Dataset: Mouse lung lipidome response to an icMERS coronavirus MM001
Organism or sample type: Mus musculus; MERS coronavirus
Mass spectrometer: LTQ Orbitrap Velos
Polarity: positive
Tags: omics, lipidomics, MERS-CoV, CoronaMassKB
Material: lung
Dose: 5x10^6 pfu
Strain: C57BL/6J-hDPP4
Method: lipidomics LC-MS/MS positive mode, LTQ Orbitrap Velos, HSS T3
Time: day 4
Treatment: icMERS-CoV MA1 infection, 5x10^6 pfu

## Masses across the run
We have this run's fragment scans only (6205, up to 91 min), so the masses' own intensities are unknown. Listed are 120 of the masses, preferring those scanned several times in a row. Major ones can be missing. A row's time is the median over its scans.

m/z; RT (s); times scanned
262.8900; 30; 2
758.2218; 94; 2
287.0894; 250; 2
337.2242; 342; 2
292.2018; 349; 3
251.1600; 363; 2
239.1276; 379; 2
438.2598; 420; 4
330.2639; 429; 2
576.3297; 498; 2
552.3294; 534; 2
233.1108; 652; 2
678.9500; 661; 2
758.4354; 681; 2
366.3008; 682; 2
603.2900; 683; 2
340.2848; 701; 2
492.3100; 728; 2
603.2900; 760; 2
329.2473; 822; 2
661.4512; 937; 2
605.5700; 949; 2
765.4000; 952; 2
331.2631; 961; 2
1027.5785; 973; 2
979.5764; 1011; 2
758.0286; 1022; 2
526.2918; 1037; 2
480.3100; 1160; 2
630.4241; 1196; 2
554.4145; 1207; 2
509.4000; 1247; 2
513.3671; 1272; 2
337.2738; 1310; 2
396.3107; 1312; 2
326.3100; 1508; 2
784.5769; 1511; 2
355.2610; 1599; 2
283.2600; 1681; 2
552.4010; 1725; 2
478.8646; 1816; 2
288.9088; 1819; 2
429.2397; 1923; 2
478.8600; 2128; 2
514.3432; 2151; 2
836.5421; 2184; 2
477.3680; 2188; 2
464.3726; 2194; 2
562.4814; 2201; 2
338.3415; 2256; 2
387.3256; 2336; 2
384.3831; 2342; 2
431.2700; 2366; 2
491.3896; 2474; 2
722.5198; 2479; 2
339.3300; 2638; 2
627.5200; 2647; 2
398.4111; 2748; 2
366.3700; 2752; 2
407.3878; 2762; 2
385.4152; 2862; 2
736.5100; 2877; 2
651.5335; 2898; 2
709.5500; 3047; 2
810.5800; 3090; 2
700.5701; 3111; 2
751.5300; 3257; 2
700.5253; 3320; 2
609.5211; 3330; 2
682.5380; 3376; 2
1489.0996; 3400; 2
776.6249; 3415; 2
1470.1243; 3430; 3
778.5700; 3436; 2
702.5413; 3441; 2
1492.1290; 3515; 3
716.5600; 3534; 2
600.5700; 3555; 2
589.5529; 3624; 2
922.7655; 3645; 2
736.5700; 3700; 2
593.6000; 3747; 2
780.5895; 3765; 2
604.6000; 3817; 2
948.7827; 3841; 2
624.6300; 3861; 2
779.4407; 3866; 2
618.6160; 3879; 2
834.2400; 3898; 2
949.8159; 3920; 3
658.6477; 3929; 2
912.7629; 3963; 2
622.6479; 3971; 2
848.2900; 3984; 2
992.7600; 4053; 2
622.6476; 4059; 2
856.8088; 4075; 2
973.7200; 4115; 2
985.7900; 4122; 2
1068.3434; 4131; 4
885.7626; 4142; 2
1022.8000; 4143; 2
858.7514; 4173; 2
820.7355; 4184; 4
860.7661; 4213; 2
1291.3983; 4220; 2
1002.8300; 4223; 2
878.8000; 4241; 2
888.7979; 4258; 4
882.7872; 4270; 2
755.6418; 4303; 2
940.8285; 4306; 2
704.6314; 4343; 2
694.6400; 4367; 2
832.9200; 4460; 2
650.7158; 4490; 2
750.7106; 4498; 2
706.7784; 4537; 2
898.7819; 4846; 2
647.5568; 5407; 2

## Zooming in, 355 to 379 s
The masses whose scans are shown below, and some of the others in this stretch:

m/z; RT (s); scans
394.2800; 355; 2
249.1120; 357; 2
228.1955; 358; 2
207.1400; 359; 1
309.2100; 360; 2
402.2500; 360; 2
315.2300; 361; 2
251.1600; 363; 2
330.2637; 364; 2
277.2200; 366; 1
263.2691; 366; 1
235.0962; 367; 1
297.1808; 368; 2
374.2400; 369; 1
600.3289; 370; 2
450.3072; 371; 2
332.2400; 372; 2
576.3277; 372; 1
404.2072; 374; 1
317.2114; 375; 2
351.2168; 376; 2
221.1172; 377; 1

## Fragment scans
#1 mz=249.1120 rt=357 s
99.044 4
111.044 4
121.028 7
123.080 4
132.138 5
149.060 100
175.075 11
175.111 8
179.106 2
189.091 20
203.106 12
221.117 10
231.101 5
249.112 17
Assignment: Ion formula C14H17O4+; adduct and structure open. (p = 1.00).
Peak assignments: 249.112: C14H17O4+ (precursor); 231.101: C14H15O3+ loss of H2O; 221.117: C13H17O3+ loss of CO; 203.106: C13H15O2+ loss of CH2O2; 189.091: C12H13O2+ loss of C2H4O2; 175.111: C12H15O+ loss of C2H2O3; 175.075: C11H11O2+ loss of C3H6O2; 149.060: C9H9O2+ loss of C5H8O2; 121.028: C7H5O2+ loss of C7H12O2; 111.044: C6H7O2+ loss of C8H10O2; 99.044: C5H7O2+ loss of C9H10O2

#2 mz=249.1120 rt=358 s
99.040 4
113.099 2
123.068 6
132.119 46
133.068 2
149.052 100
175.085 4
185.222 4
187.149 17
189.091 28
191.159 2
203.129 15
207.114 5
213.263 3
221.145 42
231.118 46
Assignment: Ion formula C14H17O4+; adduct and structure open. This scan alone may not settle the call. Much of the strong signal is not assigned to this ion.

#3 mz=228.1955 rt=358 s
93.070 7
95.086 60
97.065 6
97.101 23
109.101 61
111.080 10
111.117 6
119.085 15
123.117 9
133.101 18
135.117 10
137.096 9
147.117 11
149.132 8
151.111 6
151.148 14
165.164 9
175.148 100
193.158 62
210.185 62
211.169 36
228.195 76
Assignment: Ion formula C13H26NO2+; adduct and structure open. (p = 1.00).
Peak assignments: 228.195: C13H26NO2+ (precursor); 211.169: C13H23O2+ loss of NH3; 210.185: C13H24NO+ loss of H2O; 193.158: C13H21O+ loss of H2O + NH3; 175.148: C13H19+ loss of 2 H2O + NH3; 165.164: C12H21+ loss of CH5NO2; 151.148: C11H19+ loss of C2H7NO2; 151.111: C10H15O+; 149.132: C11H17+; 147.117: C11H15+; 135.117: C10H15+; 133.101: C10H13+; 123.117: C9H15+ loss of C4H11NO2; 119.085: C9H11+; 111.117: C8H15+ loss of C5H11NO2; 111.080: C7H11O+ loss of C6H15NO; 109.101: C8H13+ loss of C5H13NO2; 97.101: C7H13+ loss of C6H13NO2; 97.065: C6H9O+ loss of C7H17NO; 95.086: C7H11+ loss of C6H15NO2; 93.070: C7H9+

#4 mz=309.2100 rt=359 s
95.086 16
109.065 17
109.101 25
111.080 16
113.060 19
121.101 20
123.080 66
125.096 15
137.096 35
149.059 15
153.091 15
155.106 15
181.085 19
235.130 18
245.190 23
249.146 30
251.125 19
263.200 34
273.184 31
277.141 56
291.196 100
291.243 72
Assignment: Low-mass fragments fit 121.101 C9H13+, 109.101 C8H13+, 95.086 C7H11+.

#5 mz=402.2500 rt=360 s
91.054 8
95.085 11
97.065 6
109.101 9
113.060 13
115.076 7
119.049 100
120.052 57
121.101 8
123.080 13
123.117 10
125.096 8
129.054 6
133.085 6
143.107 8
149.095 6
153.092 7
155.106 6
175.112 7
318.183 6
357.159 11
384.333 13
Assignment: Low-mass fragments fit 153.092 C9H13O2+, 123.117 C9H15+, 121.101 C9H13+, 109.101 C8H13+, 95.085 C7H11+, 91.054 C7H7+.

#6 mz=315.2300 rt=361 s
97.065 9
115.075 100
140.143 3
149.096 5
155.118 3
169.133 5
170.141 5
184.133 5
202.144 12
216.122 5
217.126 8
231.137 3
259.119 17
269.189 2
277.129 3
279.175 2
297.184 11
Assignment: Candidate ion formulas, none certain: C21H31O2+ 0.08.

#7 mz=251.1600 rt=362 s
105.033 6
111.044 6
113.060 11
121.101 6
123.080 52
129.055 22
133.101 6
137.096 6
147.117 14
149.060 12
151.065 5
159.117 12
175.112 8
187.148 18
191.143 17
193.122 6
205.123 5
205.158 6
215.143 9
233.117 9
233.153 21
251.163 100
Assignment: No annotation.

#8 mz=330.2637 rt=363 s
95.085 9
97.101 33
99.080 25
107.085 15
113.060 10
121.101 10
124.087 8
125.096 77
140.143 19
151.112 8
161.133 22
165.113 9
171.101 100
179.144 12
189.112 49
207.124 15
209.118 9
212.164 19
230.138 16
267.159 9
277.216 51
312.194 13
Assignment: Ion formula C18H36NO4+; adduct and structure open. (p = 0.97).
Peak assignments: 277.216: C18H29O2+ loss of 2 H2O + NH3; 230.138: C11H20NO4+ loss of C7H16; 212.164: C12H22NO2+ loss of C6H14O2; 189.112: C9H17O4+ loss of C9H19N; 179.144: C12H19O+; 171.101: C9H15O3+ loss of C9H21NO; 165.113: C7H17O4+ loss of C11H19N; 161.133: C12H17+; 151.112: C10H15O+; 140.143: C9H18N+ loss of C9H18O4; 125.096: C8H13O+; 121.101: C9H13+; 113.060: C6H9O2+; 107.085: C8H11+; 99.080: C6H11O+; 97.101: C7H13+; 95.085: C7H11+

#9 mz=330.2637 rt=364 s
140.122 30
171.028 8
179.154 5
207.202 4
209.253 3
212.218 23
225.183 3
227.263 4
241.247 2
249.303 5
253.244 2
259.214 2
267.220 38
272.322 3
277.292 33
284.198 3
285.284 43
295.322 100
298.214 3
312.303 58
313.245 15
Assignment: Ion formula C18H36NO4+; adduct and structure open. This scan alone may not settle the call. Much of the strong signal is not assigned to this ion.

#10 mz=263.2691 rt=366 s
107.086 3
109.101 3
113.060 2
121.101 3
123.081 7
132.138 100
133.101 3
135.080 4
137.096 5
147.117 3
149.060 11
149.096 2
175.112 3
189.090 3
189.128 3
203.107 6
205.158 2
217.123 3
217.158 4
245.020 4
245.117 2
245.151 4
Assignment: Ion formula probably C14H35N2O2+. (p = 0.74).
Peak assignments: 132.138: C7H18NO+ loss of C7H17NO

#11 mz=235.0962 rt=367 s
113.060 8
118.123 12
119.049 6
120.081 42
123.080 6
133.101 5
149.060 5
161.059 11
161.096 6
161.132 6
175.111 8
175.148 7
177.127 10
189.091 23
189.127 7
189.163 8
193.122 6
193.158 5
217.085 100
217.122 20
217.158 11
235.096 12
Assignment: Mass differences fit H2O to 217.085, CH2O2 to 189.091. Low-mass fragments fit 133.101 C10H13+, 118.123 C6H16NO+.

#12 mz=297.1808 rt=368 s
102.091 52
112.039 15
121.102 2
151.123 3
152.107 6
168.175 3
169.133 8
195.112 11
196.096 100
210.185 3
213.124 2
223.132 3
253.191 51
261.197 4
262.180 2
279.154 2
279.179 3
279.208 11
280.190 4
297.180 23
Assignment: Ion formula C15H25N2O4+; adduct and structure open. (p = 0.98).
Peak assignments: 297.180: C15H25N2O4+ (precursor); 253.191: C14H25N2O2+ loss of CO2; 196.096: C10H14NO3+ loss of C5H11NO; 195.112: C10H15N2O2+ loss of C5H10O2; 169.133: C9H17N2O+ loss of C6H8O3; 152.107: C9H14NO+ loss of C6H11NO3; 112.039: C5H6NO2+ loss of C10H19NO2; 102.091: C5H12NO+ loss of C10H13NO3

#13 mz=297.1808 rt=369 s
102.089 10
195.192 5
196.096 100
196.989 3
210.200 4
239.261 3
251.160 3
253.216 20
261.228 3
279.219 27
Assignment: Ion formula probably C15H25N2O4+. (p = 0.72).
Peak assignments: 196.096: C10H14NO3+ loss of C5H11NO

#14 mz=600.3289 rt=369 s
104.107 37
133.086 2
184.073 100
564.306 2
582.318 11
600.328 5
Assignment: Probably PC 22:5;O, C30H50NO9P, as [M+H]+. (p = 0.82).
Peak assignments: 600.328: C30H51NO9P+ (precursor); 582.318: C30H49NO8P+ loss of H2O; 184.073: C5H15NO4P+; 104.107: C5H14NO+

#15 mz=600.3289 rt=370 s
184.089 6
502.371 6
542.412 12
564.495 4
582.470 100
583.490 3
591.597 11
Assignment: Ion formula probably C30H51NO9P+. This scan alone may not settle the call. Much of the strong signal is not assigned to this ion.

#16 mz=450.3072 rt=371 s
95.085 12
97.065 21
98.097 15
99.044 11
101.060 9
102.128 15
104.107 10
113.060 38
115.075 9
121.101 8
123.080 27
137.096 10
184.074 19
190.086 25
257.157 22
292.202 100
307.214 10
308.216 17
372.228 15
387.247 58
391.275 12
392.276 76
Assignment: Low-mass fragments fit 121.101 C9H13+, 104.107 C5H14NO+, 102.128 C6H16N+, 98.097 C6H12N+, 95.085 C7H11+.

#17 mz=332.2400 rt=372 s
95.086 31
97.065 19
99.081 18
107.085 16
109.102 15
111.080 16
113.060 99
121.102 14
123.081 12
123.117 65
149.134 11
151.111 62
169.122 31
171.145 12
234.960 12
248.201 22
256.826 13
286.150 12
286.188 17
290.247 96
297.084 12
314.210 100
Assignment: Low-mass fragments fit 123.117 C9H15+, 123.081 C8H11O+, 121.102 C9H13+, 109.102 C8H13+, 107.085 C8H11+, 95.086 C7H11+. Candidate ion formulas, none certain: C17H34NO5+ 0.29.

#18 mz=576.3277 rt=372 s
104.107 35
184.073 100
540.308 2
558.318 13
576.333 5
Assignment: Likely formula C28H50NO9P ([M+H]+, ion C28H51NO9P+). (p = 0.94).
Peak assignments: 576.333: C28H51NO9P+ (precursor); 558.318: C28H49NO8P+ loss of H2O; 184.073: C5H15NO4P+; 104.107: C5H14NO+

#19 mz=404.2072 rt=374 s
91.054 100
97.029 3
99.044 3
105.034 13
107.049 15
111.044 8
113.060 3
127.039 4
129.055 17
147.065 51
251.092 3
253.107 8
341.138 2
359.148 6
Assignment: Ion formula C22H30NO6+; adduct and structure open. (p = 0.94).
Peak assignments: 359.148: C20H23O6+ loss of C2H7N; 253.107: C13H17O5+ loss of C9H13NO; 147.065: C6H11O4+; 129.055: C6H9O3+; 127.039: C6H7O3+; 111.044: C6H7O2+; 107.049: C7H7O+; 105.034: C7H5O+; 91.054: C7H7+

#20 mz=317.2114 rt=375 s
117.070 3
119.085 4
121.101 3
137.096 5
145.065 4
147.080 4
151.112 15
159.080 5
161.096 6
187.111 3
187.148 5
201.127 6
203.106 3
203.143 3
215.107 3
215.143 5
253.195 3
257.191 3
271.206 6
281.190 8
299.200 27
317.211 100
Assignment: Tentatively 15-deoxy-PGJ2, CCCCCC=CC=C1C(=O)C=CC1CC=CCCCC(=O)O (C20H28O3, [M+H]+). (p = 0.66).
Peak assignments: 317.211: C20H29O3+ (precursor); 299.200: C20H27O2+ loss of H2O; 281.190: C20H25O+ loss of 2 H2O; 271.206: C19H27O+ loss of CH2O2; 257.191: C18H25O+ loss of C2H4O2; 253.195: C19H25+ loss of CH2O2 + H2O; 215.143: C15H19O+ loss of C5H10O2; 215.107: C14H15O2+ loss of C6H14O; 203.143: C14H19O+ loss of C6H10O2; 203.106: C13H15O2+ loss of C7H14O; 201.127: C14H17O+ loss of C6H12O2; 187.148: C14H19+ loss of C6H10O3; 187.111: C13H15O+ loss of C7H14O2; 161.096: C11H13O+ loss of C9H16O2; 159.080: C11H11O+ loss of C9H18O2; 151.112: C10H15O+ loss of C10H14O2; 147.080: C10H11O+ loss of C10H18O2; 145.065: C10H9O+ loss of C10H20O2; 137.096: C9H13O+ loss of C11H16O2; 121.101: C9H13+ loss of C11H16O3; 119.085: C9H11+ loss of C11H18O3; 117.070: C9H9+
Possible structures for C20H28O3 [M+H]+ (probability): 15-deoxy-PGJ2, CCCCCC=CC=C1C(=O)C=CC1CC=CCCCC(=O)O, p=0.66; something else, p=0.34

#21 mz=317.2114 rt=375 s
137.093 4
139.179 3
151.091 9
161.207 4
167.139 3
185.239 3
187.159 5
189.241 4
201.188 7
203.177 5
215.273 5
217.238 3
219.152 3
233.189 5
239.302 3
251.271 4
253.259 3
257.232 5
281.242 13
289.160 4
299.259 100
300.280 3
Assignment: Ion formula C20H29O3+; adduct and structure open. This scan alone may not settle the call. Much of the strong signal is not assigned to this ion.

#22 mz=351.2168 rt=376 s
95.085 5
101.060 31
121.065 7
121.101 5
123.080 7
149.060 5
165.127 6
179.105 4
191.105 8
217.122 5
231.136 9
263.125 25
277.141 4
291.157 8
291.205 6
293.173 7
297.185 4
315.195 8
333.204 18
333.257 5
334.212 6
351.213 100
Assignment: Mass differences fit 2 H2O to 315.195, 3 H2O to 297.185. Low-mass fragments fit 121.101 C9H13+, 95.085 C7H11+.

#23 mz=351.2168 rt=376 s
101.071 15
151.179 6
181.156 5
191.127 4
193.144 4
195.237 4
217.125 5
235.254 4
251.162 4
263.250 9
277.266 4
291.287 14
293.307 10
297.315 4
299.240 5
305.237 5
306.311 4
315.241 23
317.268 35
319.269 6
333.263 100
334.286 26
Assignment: Ion formula C20H31O5+; adduct and structure open. This scan alone may not settle the call. Much of the strong signal is not assigned to this ion.

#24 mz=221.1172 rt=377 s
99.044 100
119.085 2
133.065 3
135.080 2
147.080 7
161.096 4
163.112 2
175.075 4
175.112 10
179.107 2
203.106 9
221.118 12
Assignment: Ion formula C13H17O3+; adduct and structure open. (p = 1.00).
Peak assignments: 221.118: C13H17O3+ (precursor); 203.106: C13H15O2+ loss of H2O; 175.112: C12H15O+ loss of CH2O2; 175.075: C11H11O2+ loss of C2H6O; 161.096: C11H13O+ loss of C2H4O2; 147.080: C10H11O+ loss of C3H6O2; 99.044: C5H7O2+ loss of C8H10O

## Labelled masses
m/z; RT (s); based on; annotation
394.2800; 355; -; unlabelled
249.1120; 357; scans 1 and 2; C14H17O4+
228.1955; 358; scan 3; C13H26NO2+
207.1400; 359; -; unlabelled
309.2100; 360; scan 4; unlabelled
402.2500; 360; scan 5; unlabelled
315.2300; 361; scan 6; unlabelled
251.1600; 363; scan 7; unlabelled
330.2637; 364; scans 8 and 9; C18H36NO4+
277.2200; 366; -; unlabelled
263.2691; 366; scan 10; tentatively C14H35N2O2+
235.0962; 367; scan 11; unlabelled
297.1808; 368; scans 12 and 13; C15H25N2O4+
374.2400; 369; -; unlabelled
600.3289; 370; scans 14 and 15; likely PC 22:5;O, C30H50NO9P [M+H]+
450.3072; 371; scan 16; unlabelled
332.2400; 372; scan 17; unlabelled
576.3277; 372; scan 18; probably C28H50NO9P [M+H]+
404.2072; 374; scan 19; C22H30NO6+
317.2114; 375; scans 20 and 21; tentatively 15-deoxy-PGJ2, C20H28O3 [M+H]+
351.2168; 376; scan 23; probably C20H31O5+ (the spectrum may be mixed)
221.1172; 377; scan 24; C13H17O3+